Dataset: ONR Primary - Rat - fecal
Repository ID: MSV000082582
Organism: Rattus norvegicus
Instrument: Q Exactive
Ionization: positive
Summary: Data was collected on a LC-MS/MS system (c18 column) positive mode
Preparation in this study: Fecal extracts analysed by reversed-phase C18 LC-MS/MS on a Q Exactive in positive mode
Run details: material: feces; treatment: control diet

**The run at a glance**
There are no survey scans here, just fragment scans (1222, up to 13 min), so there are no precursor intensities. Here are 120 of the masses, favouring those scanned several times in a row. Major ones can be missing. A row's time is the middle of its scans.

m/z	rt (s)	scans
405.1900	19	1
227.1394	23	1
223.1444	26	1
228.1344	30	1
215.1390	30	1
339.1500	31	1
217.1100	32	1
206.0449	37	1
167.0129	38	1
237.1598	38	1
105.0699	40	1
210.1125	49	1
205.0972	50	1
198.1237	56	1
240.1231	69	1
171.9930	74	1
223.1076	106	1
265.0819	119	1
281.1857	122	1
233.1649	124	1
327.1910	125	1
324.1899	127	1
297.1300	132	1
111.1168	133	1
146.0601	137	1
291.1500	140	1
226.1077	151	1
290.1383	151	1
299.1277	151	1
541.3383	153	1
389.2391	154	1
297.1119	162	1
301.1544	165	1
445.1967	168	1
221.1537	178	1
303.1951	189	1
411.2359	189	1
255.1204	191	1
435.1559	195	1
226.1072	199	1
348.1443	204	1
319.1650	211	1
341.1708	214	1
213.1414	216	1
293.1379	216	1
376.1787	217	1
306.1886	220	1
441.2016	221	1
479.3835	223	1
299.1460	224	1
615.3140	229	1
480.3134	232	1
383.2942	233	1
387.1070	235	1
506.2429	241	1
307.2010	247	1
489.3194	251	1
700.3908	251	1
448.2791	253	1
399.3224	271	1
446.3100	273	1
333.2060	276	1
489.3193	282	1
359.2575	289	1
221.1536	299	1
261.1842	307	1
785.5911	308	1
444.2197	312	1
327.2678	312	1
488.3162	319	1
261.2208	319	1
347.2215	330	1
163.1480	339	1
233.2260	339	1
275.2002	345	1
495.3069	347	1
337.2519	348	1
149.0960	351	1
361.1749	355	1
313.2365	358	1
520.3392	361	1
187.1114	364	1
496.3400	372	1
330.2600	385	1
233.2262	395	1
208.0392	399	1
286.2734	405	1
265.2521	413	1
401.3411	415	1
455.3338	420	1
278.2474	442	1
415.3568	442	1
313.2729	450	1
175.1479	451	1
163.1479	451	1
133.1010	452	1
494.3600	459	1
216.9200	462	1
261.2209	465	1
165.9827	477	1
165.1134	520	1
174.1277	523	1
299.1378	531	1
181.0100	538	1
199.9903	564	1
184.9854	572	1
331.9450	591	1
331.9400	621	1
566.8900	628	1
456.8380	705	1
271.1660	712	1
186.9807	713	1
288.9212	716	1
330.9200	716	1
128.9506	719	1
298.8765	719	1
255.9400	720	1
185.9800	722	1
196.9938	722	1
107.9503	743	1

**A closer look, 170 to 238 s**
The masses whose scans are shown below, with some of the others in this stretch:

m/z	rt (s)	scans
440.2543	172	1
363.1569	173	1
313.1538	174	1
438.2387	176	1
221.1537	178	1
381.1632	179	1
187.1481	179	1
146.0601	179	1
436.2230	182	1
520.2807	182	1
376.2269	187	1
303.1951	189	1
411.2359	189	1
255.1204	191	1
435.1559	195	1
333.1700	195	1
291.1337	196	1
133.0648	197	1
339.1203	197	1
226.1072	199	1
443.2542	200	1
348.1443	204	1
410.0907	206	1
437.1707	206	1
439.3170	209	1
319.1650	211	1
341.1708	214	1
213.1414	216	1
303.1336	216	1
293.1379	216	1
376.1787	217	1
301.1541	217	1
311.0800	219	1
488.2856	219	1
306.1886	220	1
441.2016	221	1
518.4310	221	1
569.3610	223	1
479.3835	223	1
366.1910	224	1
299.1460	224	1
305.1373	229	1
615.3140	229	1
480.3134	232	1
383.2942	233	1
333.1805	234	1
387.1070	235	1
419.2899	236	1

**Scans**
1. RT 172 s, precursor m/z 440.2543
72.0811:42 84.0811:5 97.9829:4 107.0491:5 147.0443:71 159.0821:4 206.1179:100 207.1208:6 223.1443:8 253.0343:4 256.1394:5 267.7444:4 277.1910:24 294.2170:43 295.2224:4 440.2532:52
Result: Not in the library, but it fragments like Dicoumaroyl Spermidine (O=C(C=Cc1ccc(O)cc1)NCCCCNCCCNC(=O)C=Cc1ccc(O)cc1) offset by +2.0157 = +H2. (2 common, 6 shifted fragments) Likely C25H33N3O4, observed as [M+H]+. The formula is firmer than the structure.
Peaks: m/z 72.0811 C4H10N+; m/z 147.0443 C9H7O2+; m/z 206.1179 C12H16NO2+; m/z 223.1443 C12H19N2O2+; m/z 277.1910 C16H25N2O2+; m/z 294.2170 C16H28N3O2+; m/z 440.2532 precursor

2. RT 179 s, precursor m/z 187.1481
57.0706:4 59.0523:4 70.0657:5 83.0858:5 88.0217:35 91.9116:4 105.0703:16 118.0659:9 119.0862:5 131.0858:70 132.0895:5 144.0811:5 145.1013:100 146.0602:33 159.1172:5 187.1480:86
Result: Ion formula C14H19+; adduct and structure open. Confidence 1.00.
Peaks: m/z 57.0706 C4H9+; m/z 83.0858 C6H11+; m/z 105.0703 C8H9+ (loss of C6H10); m/z 119.0862 C9H11+ (loss of C5H8); m/z 131.0858 C10H11+ (loss of C4H8); m/z 145.1013 C11H13+ (loss of C3H6); m/z 159.1172 C12H15+ (loss of C2H4); m/z 187.1480 precursor

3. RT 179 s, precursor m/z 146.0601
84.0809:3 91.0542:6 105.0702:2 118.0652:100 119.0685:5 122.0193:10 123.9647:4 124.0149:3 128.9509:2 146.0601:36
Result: Ion formula C9H8NO+; adduct and structure open. Confidence 1.00.
Peaks: m/z 91.0542 C7H7+ (loss of C2HNO); m/z 118.0652 C8H8N+ (loss of CO); m/z 146.0601 precursor

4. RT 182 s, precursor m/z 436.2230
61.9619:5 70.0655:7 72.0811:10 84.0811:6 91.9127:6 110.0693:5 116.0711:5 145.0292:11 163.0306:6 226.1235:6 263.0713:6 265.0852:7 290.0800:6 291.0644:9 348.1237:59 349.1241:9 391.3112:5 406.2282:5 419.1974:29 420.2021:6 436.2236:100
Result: Likely formula C25H29N3O4 ([M+H]+, ion C25H30N3O4+). Confidence 0.94.
Candidates for C25H29N3O4 [M+H]+, with the chance of each: Cadabicine, O=C1C=Cc2ccc(O)c(c2)Oc2ccc(cc2)C=CC(=O)NCCCNCCCCN1, p=22%; O=C1C=Cc2ccc(cc2)Oc2cc(ccc2O)C=CC(=O)NCCCNCCCCN1 (in silico), p=6%; other, p=72%
Peaks: m/z 70.0655 C4H8N+; m/z 72.0811 C4H10N+; m/z 84.0811 C5H10N+; m/z 116.0711 C5H10NO2+; m/z 145.0292 C9H5O2+; m/z 226.1235 C15H16NO+; m/z 263.0713 C17H11O3+; m/z 265.0852 C17H13O3+; m/z 290.0800 C18H12NO3+; m/z 348.1237 C21H18NO4+ (loss of C4H12N2); m/z 419.1974 C25H27N2O4+ (loss of NH3); m/z 436.2236 precursor

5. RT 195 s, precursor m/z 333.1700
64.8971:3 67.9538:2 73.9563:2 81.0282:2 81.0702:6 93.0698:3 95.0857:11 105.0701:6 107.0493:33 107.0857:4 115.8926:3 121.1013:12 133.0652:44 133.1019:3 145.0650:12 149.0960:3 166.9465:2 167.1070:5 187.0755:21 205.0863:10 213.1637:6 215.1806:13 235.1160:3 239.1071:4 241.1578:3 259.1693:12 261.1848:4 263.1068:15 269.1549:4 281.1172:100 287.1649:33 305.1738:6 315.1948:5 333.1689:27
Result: Ion formula probably C19H25O5+. Confidence 0.53.
Peaks: m/z 81.0702 C6H9+; m/z 95.0857 C7H11+; m/z 105.0701 C8H9+; m/z 107.0493 C7H7O+; m/z 121.1013 C9H13+; m/z 133.0652 C9H9O+; m/z 145.0650 C10H9O+; m/z 167.1070 C10H15O2+; m/z 187.0755 C12H11O2+; m/z 205.0863 C12H13O3+; m/z 213.1637 C16H21+; m/z 215.1806 C16H23+; m/z 259.1693 C17H23O2+ (loss of C2H2O3); m/z 261.1848 C17H25O2+ (loss of C2O3); m/z 263.1068 C18H15O2+; m/z 269.1549 C18H21O2+ (loss of CH2O2 + H2O); m/z 281.1172 C18H17O3+; m/z 287.1649 C18H23O3+ (loss of CH2O2); m/z 305.1738 C18H25O4+ (loss of CO); m/z 333.1689 precursor

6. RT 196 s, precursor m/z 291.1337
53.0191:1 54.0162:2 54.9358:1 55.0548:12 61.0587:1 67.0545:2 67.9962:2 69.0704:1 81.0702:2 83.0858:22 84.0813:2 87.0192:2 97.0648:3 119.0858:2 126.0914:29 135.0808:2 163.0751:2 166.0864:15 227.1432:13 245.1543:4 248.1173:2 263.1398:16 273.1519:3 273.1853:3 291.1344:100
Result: Ion formula C15H19N2O4+; adduct and structure open. Confidence 0.99.
Peaks: m/z 55.0548 C4H7+; m/z 67.0545 C5H7+; m/z 69.0704 C5H9+; m/z 81.0702 C6H9+; m/z 83.0858 C6H11+; m/z 84.0813 C5H10N+; m/z 87.0192 C2H3N2O2+; m/z 97.0648 C6H9O+; m/z 119.0858 C9H11+; m/z 126.0914 C7H12NO+; m/z 135.0808 C9H11O+; m/z 163.0751 C10H11O2+; m/z 166.0864 C9H12NO2+; m/z 263.1398 C14H19N2O3+ (loss of CO); m/z 291.1344 precursor

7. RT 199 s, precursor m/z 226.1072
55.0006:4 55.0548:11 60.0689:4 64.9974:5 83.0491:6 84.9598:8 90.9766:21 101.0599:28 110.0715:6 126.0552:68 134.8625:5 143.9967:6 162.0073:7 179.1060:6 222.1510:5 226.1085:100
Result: Ion formula probably C11H16NO4+. This scan alone may not settle the call. Confidence 0.76.
Candidates for C11H15NO4 [M+H]+, with the chance of each: 5-(3-hydroxy-2-methyl-4-oxo-1-pyridinyl)pentanoic acid, Cc1c(O)c(=O)ccn1CCCCC(=O)O, p=18%; other, p=82%
Peaks: m/z 55.0548 C4H7+; m/z 83.0491 C5H7O+; m/z 101.0599 C5H9O2+; m/z 126.0552 C6H8NO2+; m/z 226.1085 precursor

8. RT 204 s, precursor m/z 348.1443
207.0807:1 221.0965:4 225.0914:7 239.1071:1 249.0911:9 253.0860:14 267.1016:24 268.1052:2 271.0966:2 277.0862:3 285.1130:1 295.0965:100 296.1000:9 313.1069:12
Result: Ion formula C18H22NO6+; adduct and structure open. Confidence 0.99.
Peaks: m/z 225.0914 C15H13O2+; m/z 249.0911 C17H13O2+; m/z 253.0860 C16H13O3+; m/z 267.1016 C17H15O3+; m/z 295.0965 C18H15O4+ (loss of 2 H2O + NH3); m/z 313.1069 C18H17O5+ (loss of H2O + NH3)

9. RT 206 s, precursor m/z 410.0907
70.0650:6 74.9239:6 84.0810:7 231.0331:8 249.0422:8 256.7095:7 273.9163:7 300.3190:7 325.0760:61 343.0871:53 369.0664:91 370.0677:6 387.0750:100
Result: Small ions: 84.0810 C5H10N+, 70.0650 C4H8N+. No confident formula. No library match.

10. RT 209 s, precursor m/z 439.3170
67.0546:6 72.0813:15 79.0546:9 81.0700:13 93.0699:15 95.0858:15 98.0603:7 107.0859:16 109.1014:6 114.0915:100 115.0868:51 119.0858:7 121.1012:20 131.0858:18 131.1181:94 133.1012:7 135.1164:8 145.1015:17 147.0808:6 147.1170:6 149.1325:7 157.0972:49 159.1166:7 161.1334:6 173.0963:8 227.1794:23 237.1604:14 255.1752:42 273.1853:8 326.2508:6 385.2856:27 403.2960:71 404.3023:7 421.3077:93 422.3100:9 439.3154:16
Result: Likely formula C24H42N2O5 ([M+H]+, ion C24H43N2O5+). Confidence 0.87.
Peaks: m/z 67.0546 C5H7+; m/z 72.0813 C4H10N+; m/z 79.0546 C6H7+; m/z 81.0700 C6H9+; m/z 93.0699 C7H9+; m/z 95.0858 C7H11+; m/z 98.0603 C5H8NO+; m/z 107.0859 C8H11+; m/z 109.1014 C8H13+; m/z 114.0915 C6H12NO+; m/z 115.0868 C5H11N2O+; m/z 119.0858 C9H11+; m/z 121.1012 C9H13+; m/z 131.0858 C10H11+; m/z 131.1181 C6H15N2O+; m/z 133.1012 C10H13+; m/z 135.1164 C10H15+; m/z 145.1015 C11H13+; m/z 147.0808 C10H11O+; m/z 147.1170 C11H15+; m/z 149.1325 C11H17+; m/z 157.0972 C7H13N2O2+; m/z 159.1166 C12H15+; m/z 161.1334 C12H17+; m/z 173.0963 C12H13O+; m/z 227.1794 C17H23+; m/z 237.1604 C13H21N2O2+; m/z 385.2856 C24H37N2O2+ (loss of 3 H2O); m/z 403.2960 C24H39N2O3+ (loss of 2 H2O); m/z 421.3077 C24H41N2O4+ (loss of H2O); m/z 439.3154 precursor

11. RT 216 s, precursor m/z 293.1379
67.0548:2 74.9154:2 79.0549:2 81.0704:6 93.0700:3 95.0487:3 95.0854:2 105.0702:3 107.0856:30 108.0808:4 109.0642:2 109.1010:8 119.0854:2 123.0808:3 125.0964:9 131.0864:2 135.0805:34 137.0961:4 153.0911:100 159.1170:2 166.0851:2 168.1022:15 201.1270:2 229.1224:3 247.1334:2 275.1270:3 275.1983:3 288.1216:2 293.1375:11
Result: Ion formula C16H21O5+; adduct and structure open. Confidence 0.99.
Peaks: m/z 81.0704 C6H9+; m/z 107.0856 C8H11+; m/z 109.1010 C8H13+; m/z 125.0964 C8H13O+; m/z 135.0805 C9H11O+; m/z 153.0911 C9H13O2+; m/z 293.1375 precursor

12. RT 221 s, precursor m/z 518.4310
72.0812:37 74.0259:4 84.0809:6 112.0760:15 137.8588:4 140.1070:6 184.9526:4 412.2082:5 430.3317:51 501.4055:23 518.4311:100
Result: Ion formula C31H56N3O3+; adduct and structure open. Confidence 1.00.
Peaks: m/z 72.0812 C4H10N+; m/z 84.0809 C5H10N+; m/z 112.0760 C6H10NO+; m/z 140.1070 C8H14NO+; m/z 430.3317 C27H44NO3+ (loss of C4H12N2); m/z 501.4055 C31H53N2O3+ (loss of NH3); m/z 518.4311 precursor

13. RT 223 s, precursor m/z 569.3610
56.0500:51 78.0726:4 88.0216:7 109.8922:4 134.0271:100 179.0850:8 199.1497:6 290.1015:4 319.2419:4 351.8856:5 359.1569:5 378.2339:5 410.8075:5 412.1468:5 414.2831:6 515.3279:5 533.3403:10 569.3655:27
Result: Likely formula C30H52N2O6S ([M+H]+, ion C30H53N2O6S+). Confidence 0.94.
Peaks: m/z 56.0500 C3H6N+; m/z 88.0216 C3H6NS+; m/z 134.0271 C4H8NO2S+; m/z 319.2419 C16H35N2O2S+; m/z 533.3403 C30H49N2O4S+ (loss of 2 H2O); m/z 569.3655 precursor

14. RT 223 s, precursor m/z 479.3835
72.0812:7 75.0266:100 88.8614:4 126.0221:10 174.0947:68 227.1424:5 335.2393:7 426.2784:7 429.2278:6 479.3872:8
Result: Ion formula C28H51N2O4+; adduct and structure open. This scan alone may not settle the call. Some main peaks are unassigned, so the spectrum may be mixed.

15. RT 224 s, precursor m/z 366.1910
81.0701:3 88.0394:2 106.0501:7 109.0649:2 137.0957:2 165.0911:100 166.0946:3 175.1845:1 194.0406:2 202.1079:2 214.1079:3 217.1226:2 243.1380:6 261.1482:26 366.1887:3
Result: Ion formula C19H28NO6+; adduct and structure open. Confidence 0.98.
Peaks: m/z 106.0501 C3H8NO3+; m/z 165.0911 C10H13O2+; m/z 243.1380 C16H19O2+; m/z 261.1482 C16H21O3+; m/z 366.1887 precursor

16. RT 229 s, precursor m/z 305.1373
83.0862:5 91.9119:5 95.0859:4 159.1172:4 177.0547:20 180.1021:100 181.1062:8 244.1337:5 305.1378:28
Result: Ion formula C17H21O5+; adduct and structure open. This scan alone may not settle the call. Some main peaks are unassigned, so the spectrum may be mixed.

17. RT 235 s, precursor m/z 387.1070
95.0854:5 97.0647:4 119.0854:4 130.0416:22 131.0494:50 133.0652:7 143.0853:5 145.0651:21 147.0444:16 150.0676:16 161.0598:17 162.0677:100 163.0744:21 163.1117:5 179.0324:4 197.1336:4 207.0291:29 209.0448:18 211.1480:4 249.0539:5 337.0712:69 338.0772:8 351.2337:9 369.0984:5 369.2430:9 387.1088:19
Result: Putatively Cleomiscosin A (C20H18O8, [M+H]+): COc1cc(C2Oc3c(OC)cc4ccc(=O)oc4c3OC2CO)ccc1O.
Peaks: m/z 130.0416 C9H6O+•; m/z 131.0494 C9H7O+; m/z 133.0652 C9H9O+; m/z 145.0651 C10H9O+; m/z 147.0444 C9H7O2+; m/z 150.0676 C9H10O2+•; m/z 161.0598 C10H9O2+; m/z 162.0677 C10H10O2+•; m/z 207.0291 C10H7O5+; m/z 209.0448 C10H9O5+; m/z 249.0539 C16H9O3+; m/z 337.0712 C19H13O6+; m/z 369.0984 C20H17O7+ (loss of H2O); m/z 387.1088 precursor

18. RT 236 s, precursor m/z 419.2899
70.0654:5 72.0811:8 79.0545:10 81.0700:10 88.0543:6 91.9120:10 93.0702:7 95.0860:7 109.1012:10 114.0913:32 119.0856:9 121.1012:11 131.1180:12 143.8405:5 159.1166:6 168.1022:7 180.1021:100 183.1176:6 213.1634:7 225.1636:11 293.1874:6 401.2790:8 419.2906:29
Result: Ion formula C24H39N2O4+; adduct and structure open. Confidence 0.99.
Peaks: m/z 70.0654 C4H8N+; m/z 72.0811 C4H10N+; m/z 79.0545 C6H7+; m/z 81.0700 C6H9+; m/z 93.0702 C7H9+; m/z 95.0860 C7H11+; m/z 109.1012 C8H13+; m/z 114.0913 C6H12NO+; m/z 119.0856 C9H11+; m/z 121.1012 C9H13+; m/z 131.1180 C6H15N2O+; m/z 159.1166 C12H15+; m/z 168.1022 C9H14NO2+; m/z 180.1021 C10H14NO2+; m/z 183.1176 C14H15+; m/z 213.1634 C16H21+; m/z 225.1636 C17H21+; m/z 293.1874 C16H25N2O3+; m/z 401.2790 C24H37N2O3+ (loss of H2O); m/z 419.2906 precursor

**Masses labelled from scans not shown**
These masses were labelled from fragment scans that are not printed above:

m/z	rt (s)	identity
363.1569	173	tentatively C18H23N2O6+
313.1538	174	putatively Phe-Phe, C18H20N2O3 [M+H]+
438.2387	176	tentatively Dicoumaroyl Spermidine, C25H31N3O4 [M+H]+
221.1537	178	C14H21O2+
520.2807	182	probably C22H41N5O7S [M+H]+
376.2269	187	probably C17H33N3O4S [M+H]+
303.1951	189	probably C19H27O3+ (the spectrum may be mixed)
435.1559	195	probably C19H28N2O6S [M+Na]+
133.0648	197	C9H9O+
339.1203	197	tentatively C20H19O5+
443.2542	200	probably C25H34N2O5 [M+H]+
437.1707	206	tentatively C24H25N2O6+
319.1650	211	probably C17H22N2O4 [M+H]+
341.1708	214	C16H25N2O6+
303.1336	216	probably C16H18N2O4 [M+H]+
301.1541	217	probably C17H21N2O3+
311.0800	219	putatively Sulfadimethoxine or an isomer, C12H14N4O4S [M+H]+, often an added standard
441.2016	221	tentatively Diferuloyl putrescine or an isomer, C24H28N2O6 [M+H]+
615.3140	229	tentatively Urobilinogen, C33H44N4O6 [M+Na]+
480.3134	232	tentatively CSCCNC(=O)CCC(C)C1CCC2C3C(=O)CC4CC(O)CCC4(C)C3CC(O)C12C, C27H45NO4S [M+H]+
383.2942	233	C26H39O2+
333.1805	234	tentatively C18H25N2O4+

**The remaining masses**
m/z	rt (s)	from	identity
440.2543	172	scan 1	probably C25H33N3O4 [M+H]+
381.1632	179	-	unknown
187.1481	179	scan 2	C14H19+
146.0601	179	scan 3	C9H8NO+
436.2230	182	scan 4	probably C25H29N3O4 [M+H]+
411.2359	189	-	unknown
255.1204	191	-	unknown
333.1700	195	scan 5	tentatively C19H25O5+
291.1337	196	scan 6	C15H19N2O4+
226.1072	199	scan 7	tentatively C11H16NO4+
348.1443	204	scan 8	C18H22NO6+
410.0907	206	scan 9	unknown
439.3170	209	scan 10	probably C24H42N2O5 [M+H]+
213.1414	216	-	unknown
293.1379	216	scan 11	C16H21O5+
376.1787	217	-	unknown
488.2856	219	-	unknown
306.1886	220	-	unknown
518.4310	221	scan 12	C31H56N3O3+
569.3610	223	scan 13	probably C30H52N2O6S [M+H]+
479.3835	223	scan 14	probably C28H51N2O4+ (the spectrum may be mixed)
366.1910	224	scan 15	C19H28NO6+
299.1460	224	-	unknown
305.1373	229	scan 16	probably C17H21O5+ (the spectrum may be mixed)
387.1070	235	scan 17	putatively Cleomiscosin A, C20H18O8 [M+H]+
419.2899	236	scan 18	C24H39N2O4+